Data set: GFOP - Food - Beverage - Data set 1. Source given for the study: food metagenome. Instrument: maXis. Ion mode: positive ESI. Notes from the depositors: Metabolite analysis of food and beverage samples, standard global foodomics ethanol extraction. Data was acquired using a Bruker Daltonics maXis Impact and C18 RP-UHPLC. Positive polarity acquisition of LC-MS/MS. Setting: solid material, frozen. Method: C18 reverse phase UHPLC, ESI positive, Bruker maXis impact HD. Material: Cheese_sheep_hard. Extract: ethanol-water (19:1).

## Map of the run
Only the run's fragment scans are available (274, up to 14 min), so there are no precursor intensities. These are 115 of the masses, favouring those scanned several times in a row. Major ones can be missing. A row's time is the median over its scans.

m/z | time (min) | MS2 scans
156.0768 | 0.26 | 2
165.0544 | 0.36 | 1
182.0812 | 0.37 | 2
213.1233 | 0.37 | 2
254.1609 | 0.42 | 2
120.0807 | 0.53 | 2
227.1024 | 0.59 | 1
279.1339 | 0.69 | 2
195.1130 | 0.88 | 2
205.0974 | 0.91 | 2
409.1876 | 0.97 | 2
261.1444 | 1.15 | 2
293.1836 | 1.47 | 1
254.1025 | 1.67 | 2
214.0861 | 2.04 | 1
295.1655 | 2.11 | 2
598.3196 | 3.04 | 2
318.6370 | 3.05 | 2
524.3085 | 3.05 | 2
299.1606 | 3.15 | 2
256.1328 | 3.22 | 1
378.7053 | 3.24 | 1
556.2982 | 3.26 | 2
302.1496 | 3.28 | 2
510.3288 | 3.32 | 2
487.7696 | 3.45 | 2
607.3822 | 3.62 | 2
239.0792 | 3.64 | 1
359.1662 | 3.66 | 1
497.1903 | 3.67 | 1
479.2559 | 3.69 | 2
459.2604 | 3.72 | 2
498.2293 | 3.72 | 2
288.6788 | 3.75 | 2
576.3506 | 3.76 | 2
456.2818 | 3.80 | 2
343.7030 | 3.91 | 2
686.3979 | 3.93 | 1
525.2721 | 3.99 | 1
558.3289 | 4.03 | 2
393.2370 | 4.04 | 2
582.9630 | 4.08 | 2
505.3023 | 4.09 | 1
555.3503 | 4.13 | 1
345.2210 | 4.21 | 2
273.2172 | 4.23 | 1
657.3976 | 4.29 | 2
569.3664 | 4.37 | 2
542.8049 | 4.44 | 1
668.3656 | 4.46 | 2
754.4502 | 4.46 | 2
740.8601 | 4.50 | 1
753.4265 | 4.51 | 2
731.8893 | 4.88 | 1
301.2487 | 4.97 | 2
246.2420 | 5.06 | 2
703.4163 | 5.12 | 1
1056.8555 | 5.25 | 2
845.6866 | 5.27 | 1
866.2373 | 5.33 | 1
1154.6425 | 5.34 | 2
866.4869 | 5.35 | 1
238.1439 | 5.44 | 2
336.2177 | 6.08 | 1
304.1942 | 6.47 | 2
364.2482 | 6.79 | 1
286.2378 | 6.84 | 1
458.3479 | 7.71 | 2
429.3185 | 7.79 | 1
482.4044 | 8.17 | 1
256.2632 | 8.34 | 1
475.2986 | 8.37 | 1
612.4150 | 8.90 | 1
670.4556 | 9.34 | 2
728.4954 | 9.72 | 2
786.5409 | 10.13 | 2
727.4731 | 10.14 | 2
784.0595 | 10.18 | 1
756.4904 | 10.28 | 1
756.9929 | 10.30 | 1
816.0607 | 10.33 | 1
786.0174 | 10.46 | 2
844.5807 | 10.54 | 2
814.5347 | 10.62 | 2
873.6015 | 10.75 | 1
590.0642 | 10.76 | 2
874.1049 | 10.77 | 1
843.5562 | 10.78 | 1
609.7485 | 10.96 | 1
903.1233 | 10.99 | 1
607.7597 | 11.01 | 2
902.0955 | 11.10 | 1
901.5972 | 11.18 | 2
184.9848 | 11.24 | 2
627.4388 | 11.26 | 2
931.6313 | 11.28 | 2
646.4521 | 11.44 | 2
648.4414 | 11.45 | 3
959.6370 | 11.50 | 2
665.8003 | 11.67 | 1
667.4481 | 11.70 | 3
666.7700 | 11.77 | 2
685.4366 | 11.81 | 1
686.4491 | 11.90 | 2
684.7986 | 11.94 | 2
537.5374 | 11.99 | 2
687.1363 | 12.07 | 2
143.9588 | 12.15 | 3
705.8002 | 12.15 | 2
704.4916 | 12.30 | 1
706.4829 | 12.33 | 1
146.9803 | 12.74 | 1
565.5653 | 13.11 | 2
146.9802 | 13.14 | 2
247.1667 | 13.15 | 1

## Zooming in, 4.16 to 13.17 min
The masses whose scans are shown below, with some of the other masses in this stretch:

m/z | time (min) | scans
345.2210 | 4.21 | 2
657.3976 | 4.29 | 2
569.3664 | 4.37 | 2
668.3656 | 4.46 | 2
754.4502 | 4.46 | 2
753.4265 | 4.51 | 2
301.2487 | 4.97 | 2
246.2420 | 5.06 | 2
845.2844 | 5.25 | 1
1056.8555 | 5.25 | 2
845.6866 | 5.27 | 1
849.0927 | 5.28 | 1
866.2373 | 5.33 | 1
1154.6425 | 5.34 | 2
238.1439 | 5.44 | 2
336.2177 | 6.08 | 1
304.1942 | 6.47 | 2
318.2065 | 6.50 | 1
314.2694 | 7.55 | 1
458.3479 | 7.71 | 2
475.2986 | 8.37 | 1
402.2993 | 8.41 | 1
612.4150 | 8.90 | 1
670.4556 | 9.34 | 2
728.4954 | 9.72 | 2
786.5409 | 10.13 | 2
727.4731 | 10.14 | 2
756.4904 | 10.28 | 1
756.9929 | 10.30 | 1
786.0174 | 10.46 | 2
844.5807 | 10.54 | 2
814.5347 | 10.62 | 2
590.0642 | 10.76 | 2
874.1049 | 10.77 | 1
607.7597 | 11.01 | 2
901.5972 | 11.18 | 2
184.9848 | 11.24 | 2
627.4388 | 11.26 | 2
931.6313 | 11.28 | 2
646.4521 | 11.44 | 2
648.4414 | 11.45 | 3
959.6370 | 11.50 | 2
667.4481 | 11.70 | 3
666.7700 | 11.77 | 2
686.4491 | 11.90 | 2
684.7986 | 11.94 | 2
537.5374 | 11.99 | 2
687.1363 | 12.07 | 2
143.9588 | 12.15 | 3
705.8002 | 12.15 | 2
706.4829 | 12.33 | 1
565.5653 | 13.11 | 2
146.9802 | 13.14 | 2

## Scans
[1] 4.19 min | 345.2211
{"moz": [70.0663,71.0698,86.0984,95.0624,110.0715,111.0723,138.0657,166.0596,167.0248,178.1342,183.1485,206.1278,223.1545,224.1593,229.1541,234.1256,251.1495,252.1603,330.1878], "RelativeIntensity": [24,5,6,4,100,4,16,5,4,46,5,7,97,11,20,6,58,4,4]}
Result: Probably not a sample metabolite as such: magnesium adduct ion, MgC13H34N2O5Na+.

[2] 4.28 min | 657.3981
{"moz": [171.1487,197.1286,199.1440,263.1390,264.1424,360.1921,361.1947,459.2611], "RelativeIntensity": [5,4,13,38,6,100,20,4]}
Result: [M+H]+ of C34H52N6O7; probably CC(C)C(N)C(=O)NC(C(=O)NC(C(=O)N1CCCC1C(=O)N1CCCC1C(=O)NC(Cc1ccccc1)C(=O)O)C(C)C)C(C)C or a near isomer. Class: Polypeptides.
Peaks:
  m/z 171.1487 C9H19N2O+
  m/z 199.1440 C10H19N2O2+
  m/z 263.1390 C14H19N2O3+
  m/z 360.1921 C19H26N3O4+
  m/z 459.2611 C24H35N4O5+

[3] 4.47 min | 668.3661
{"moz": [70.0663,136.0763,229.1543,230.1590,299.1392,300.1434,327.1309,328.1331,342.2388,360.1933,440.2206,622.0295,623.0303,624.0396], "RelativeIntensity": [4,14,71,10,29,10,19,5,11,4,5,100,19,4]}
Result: C35H50N5O8+; most likely C35H49N5O8 as [M+H]+. No structure assigned.
Peaks:
  m/z 136.0763 C8H10NO+
  m/z 229.1543 C11H21N2O3+
  m/z 299.1392 C17H19N2O3+
  m/z 327.1309 C13H19N4O6+
  m/z 342.2388 C17H32N3O4+

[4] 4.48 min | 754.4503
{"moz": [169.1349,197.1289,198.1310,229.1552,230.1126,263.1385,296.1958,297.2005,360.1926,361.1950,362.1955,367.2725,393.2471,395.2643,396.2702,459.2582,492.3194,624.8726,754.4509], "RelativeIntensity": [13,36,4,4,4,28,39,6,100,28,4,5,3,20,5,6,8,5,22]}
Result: Ion formula probably C39H60N7O8+.
Structure candidates for C39H59N7O8 [M+H]+, most likely first:
  CC(C)C(NC(=O)C1CCCN1)C(=O)NC(C(=O)NC(C(=O)N1CCCC1C(=O)N1CCCC1C(=O)NC(Cc1ccccc1)C(=O)O)C(C)C)C(C)C (in silico): 7%
  CC(C)C(N)C(=O)N1CCCC1C(=O)NC(C(=O)NC(C(=O)N1CCCC1C(=O)N1CCCC1C(=O)NC(Cc1ccccc1)C(=O)O)C(C)C)C(C)C (in silico): 3%
  none of these: 90%
Peaks:
  m/z 197.1289 C10H17N2O2+
  m/z 229.1552 C11H21N2O3+
  m/z 263.1385 C14H19N2O3+
  m/z 492.3194 C25H42N5O5+
  m/z 754.4509 C39H60N7O8+ (precursor)

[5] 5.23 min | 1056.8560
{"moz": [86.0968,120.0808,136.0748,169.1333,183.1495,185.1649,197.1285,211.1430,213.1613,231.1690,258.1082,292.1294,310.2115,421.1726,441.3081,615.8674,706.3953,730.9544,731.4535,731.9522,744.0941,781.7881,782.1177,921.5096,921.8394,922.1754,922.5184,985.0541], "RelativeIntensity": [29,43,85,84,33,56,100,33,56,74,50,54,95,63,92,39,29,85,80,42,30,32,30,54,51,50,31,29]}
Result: By mass alone: 120.0808 C8H10N+, 86.0968 C5H12N+.

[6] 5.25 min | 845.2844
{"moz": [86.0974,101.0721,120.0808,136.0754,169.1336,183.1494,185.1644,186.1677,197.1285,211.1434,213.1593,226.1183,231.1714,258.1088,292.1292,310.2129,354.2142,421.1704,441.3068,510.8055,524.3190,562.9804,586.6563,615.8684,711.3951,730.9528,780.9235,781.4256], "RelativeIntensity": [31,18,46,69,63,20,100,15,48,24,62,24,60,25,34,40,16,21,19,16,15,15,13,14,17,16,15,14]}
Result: By mass alone: 120.0808 C8H10N+, 86.0974 C5H12N+.

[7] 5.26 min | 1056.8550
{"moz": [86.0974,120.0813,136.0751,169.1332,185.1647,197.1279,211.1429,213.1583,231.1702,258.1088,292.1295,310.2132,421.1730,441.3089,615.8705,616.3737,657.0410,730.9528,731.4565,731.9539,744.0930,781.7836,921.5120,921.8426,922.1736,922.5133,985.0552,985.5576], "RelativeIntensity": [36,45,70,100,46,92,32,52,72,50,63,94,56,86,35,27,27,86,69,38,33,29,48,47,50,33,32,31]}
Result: By mass alone: 120.0813 C8H10N+, 86.0974 C5H12N+.

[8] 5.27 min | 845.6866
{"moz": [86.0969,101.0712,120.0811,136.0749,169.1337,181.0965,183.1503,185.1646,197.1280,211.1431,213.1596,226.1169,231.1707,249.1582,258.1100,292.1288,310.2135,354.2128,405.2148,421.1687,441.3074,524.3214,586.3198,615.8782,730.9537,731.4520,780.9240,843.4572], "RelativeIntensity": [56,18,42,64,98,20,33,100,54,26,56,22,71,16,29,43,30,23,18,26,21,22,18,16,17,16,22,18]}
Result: By mass alone: 120.0811 C8H10N+, 101.0712 C4H9N2O+, 86.0969 C5H12N+.

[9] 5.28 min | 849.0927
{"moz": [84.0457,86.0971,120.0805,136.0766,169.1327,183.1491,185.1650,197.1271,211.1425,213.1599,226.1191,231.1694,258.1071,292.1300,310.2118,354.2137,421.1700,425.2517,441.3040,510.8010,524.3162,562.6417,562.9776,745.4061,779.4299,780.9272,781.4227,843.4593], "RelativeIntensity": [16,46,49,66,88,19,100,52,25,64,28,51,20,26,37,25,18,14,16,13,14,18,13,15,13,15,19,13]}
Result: By mass alone: 136.0766 C8H10NO+, 120.0805 C8H10N+, 86.0971 C5H12N+.

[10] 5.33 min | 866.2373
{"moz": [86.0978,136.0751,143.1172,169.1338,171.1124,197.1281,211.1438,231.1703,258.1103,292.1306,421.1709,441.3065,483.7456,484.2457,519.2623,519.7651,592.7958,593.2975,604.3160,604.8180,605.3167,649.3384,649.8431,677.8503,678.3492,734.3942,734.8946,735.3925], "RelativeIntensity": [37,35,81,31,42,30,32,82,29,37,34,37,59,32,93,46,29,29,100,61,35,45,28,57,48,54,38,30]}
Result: By mass alone: 169.1338 C9H17N2O+.

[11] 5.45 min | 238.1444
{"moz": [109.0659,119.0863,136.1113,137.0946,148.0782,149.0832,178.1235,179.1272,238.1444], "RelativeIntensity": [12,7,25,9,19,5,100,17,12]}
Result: C13H20NO3+; most likely C13H19NO3 as [M+H]+. No structure assigned. A better scan would help confirm this.
Peaks:
  m/z 109.0659 C7H9O+
  m/z 119.0863 C9H11+
  m/z 136.1113 C9H14N+
  m/z 178.1235 C11H16NO+
  m/z 238.1444 C13H20NO3+ (precursor)

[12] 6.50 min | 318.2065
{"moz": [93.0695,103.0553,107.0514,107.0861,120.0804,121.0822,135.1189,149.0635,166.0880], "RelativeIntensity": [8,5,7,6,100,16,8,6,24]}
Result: Ion formula probably C19H28NO3+. The call may need more than this one scan.
Peaks:
  m/z 93.0695 C7H9+
  m/z 103.0553 C8H7+
  m/z 107.0861 C8H11+
  m/z 120.0804 C8H10N+

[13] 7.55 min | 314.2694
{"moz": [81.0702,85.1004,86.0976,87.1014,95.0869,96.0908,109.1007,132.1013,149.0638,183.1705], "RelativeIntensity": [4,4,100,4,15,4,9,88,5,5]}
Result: Ion formula probably C18H36NO3+. Another ion of the same compound would help confirm this.

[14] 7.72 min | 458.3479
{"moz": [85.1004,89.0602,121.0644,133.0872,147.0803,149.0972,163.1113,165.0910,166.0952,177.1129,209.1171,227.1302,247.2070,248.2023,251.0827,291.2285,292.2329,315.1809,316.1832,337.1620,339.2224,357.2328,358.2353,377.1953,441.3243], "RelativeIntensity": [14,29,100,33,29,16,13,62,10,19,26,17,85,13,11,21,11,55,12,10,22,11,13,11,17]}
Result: Tentatively CCCCCCC(C)(C)c1ccc(OCCOCCOCCOCCOCCO)cc1 or a related isomer (C25H44O6, [M+NH4]+). Class: Benzene and substituted derivatives.
Structure candidates for C25H44O6 [M+NH4]+, most likely first:
  CCCCCCC(C)(C)c1ccc(OCCOCCOCCOCCOCCO)cc1: 43%
  CCCCCCCCCc1ccc(OCCOCCOCCOCCOCCO)cc1: 11%
  CCCCCC(C)(CC)c1ccc(OCCOCCOCCOCCOCCO)cc1: 4%
  CCC(C)CCC(CC)c1ccc(OCCOCCOCCOCCOCCO)cc1: 4%
  none of these: 38%
Peaks:
  m/z 85.1004 C6H13+
  m/z 121.0644 C8H9O+
  m/z 147.0803 C10H11O+
  m/z 149.0972 C10H13O+
  m/z 163.1113 C11H15O+
  m/z 165.0910 C10H13O2+
  m/z 209.1171 C12H17O3+
  m/z 227.1302 C15H17NO+•
  m/z 247.2070 C17H27O+
  m/z 248.2023 C16H26NO+
  m/z 315.1809 C16H27O6+

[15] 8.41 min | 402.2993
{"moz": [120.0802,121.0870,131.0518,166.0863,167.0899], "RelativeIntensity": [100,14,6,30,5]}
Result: Tentatively the lipid FA 16:1 amide of phenylalanine (C25H39NO3, [M+H]+).
Peaks:
  m/z 120.0802 C8H10N+
  m/z 121.0870 C5H13O3+
  m/z 166.0863 C9H12NO2+

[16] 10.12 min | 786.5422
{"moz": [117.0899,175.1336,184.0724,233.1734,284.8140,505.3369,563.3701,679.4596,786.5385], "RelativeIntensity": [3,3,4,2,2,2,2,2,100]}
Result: Ion formula probably C44H78NNaO7P+. Another ion of the same compound would help confirm this.

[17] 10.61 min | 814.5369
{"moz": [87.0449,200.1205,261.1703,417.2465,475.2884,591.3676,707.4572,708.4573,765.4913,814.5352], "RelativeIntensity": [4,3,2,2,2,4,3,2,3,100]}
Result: Ion formula probably C47H77NO8P+. A better scan would help confirm this.
Peaks:
  m/z 87.0449 C4H7O2+
  m/z 261.1703 C13H25O5+
  m/z 708.4573 C39H67NO8P+
  m/z 814.5352 C47H77NO8P+ (precursor)

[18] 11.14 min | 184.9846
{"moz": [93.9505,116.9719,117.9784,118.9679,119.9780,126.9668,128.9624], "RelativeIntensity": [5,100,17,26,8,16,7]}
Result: Reads as inorganic or metal-containing ion.

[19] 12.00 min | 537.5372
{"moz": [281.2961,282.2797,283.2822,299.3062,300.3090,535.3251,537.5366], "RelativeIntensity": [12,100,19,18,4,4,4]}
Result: Tentatively N-[2-(hexadecanoylamino)ethyl]hexadecanamide, CCCCCCCCCCCCCCCC(=O)NCCNC(=O)CCCCCCCCCCCCCCC or a related isomer (C34H68N2O2, [M+H]+). Class: Fatty Acyls.
Peaks:
  m/z 281.2961 C18H37N2+
  m/z 282.2797 C18H36NO+
  m/z 299.3062 C18H39N2O+
  m/z 537.5366 C34H69N2O2+ (precursor)

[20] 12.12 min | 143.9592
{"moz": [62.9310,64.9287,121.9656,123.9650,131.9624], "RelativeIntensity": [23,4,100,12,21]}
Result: Reads as inorganic or metal-containing ion.

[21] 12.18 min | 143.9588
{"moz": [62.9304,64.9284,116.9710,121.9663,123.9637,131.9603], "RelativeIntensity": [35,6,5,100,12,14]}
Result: Reads as inorganic or metal-containing ion.

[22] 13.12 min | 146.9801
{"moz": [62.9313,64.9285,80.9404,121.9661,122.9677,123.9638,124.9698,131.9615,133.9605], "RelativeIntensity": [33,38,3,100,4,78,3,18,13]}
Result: Reads as inorganic or metal-containing ion.

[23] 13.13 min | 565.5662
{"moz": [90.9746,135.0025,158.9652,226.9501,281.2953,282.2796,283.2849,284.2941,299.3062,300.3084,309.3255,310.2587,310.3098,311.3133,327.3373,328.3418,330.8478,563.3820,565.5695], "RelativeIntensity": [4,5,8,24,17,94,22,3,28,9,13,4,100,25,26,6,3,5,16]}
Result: Tentatively N-[2-(hexadecanoylamino)ethyl]octadecanamide, CCCCCCCCCCCCCCCCCC(=O)NCCNC(=O)CCCCCCCCCCCCCCC or a related isomer (C36H72N2O2, [M+H]+).
Peaks:
  m/z 281.2953 C18H37N2+
  m/z 282.2796 C18H36NO+
  m/z 299.3062 C18H39N2O+
  m/z 309.3255 C20H41N2+
  m/z 310.3098 C20H40NO+
  m/z 327.3373 C20H43N2O+
  m/z 565.5695 C36H73N2O2+ (precursor)

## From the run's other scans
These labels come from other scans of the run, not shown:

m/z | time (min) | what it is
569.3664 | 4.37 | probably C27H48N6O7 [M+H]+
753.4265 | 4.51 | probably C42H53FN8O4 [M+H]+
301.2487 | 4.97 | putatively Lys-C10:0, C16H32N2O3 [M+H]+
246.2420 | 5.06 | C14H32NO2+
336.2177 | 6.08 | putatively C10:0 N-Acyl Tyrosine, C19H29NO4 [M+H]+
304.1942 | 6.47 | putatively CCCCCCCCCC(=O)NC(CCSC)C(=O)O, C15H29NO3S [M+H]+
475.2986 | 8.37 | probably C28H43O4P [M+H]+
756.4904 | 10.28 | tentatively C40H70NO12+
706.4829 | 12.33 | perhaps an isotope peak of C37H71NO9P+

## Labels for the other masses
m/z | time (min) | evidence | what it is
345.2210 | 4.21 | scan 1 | probably a magnesium adduct ion
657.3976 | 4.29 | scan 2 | likely CC(C)C(N)C(=O)NC(C(=O)NC(C(=O)N1CCCC1C(=O)N1CCCC1C(=O)NC(Cc1ccccc1)C(=O)O)C(C)C)C(C)C or an isomer, C34H52N6O7 [M+H]+
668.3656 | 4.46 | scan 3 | probably C35H49N5O8 [M+H]+
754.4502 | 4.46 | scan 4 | tentatively C39H60N7O8+
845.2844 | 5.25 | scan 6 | unknown
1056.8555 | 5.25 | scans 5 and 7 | unknown
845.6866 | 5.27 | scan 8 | unknown
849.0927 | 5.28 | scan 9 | unknown
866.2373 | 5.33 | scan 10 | unknown
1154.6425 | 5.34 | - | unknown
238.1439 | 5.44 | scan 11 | probably C13H19NO3 [M+H]+
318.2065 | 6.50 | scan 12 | tentatively C19H28NO3+
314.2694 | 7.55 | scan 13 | tentatively C18H36NO3+
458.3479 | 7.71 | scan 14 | tentatively CCCCCCC(C)(C)c1ccc(OCCOCCOCCOCCOCCO)cc1 or an isomer, C25H44O6 [M+NH4]+, usually a lab contaminant
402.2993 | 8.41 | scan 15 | tentatively FA 16:1 amide of phenylalanine, C25H39NO3 [M+H]+
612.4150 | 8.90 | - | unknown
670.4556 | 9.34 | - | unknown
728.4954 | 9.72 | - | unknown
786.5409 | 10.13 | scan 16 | tentatively C44H78NNaO7P+
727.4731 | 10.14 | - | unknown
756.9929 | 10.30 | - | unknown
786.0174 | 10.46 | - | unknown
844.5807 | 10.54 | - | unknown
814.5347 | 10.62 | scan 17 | tentatively C47H77NO8P+
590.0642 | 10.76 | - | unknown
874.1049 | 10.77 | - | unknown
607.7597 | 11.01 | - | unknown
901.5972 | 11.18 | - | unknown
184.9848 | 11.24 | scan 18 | probably an inorganic or metal-containing ion
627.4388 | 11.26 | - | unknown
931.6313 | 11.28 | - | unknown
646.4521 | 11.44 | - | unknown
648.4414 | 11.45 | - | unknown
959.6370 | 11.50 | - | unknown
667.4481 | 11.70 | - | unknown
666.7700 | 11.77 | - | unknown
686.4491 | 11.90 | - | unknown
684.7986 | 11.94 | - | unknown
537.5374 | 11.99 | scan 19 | tentatively N-[2-(hexadecanoylamino)ethyl]hexadecanamide or an isomer, C34H68N2O2 [M+H]+, usually a lab contaminant
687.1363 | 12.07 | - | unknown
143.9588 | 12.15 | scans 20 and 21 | probably an inorganic or metal-containing ion
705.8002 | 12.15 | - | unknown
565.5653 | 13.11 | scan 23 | tentatively N-[2-(hexadecanoylamino)ethyl]octadecanamide or an isomer, C36H72N2O2 [M+H]+, usually a lab contaminant
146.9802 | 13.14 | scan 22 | probably an inorganic or metal-containing ion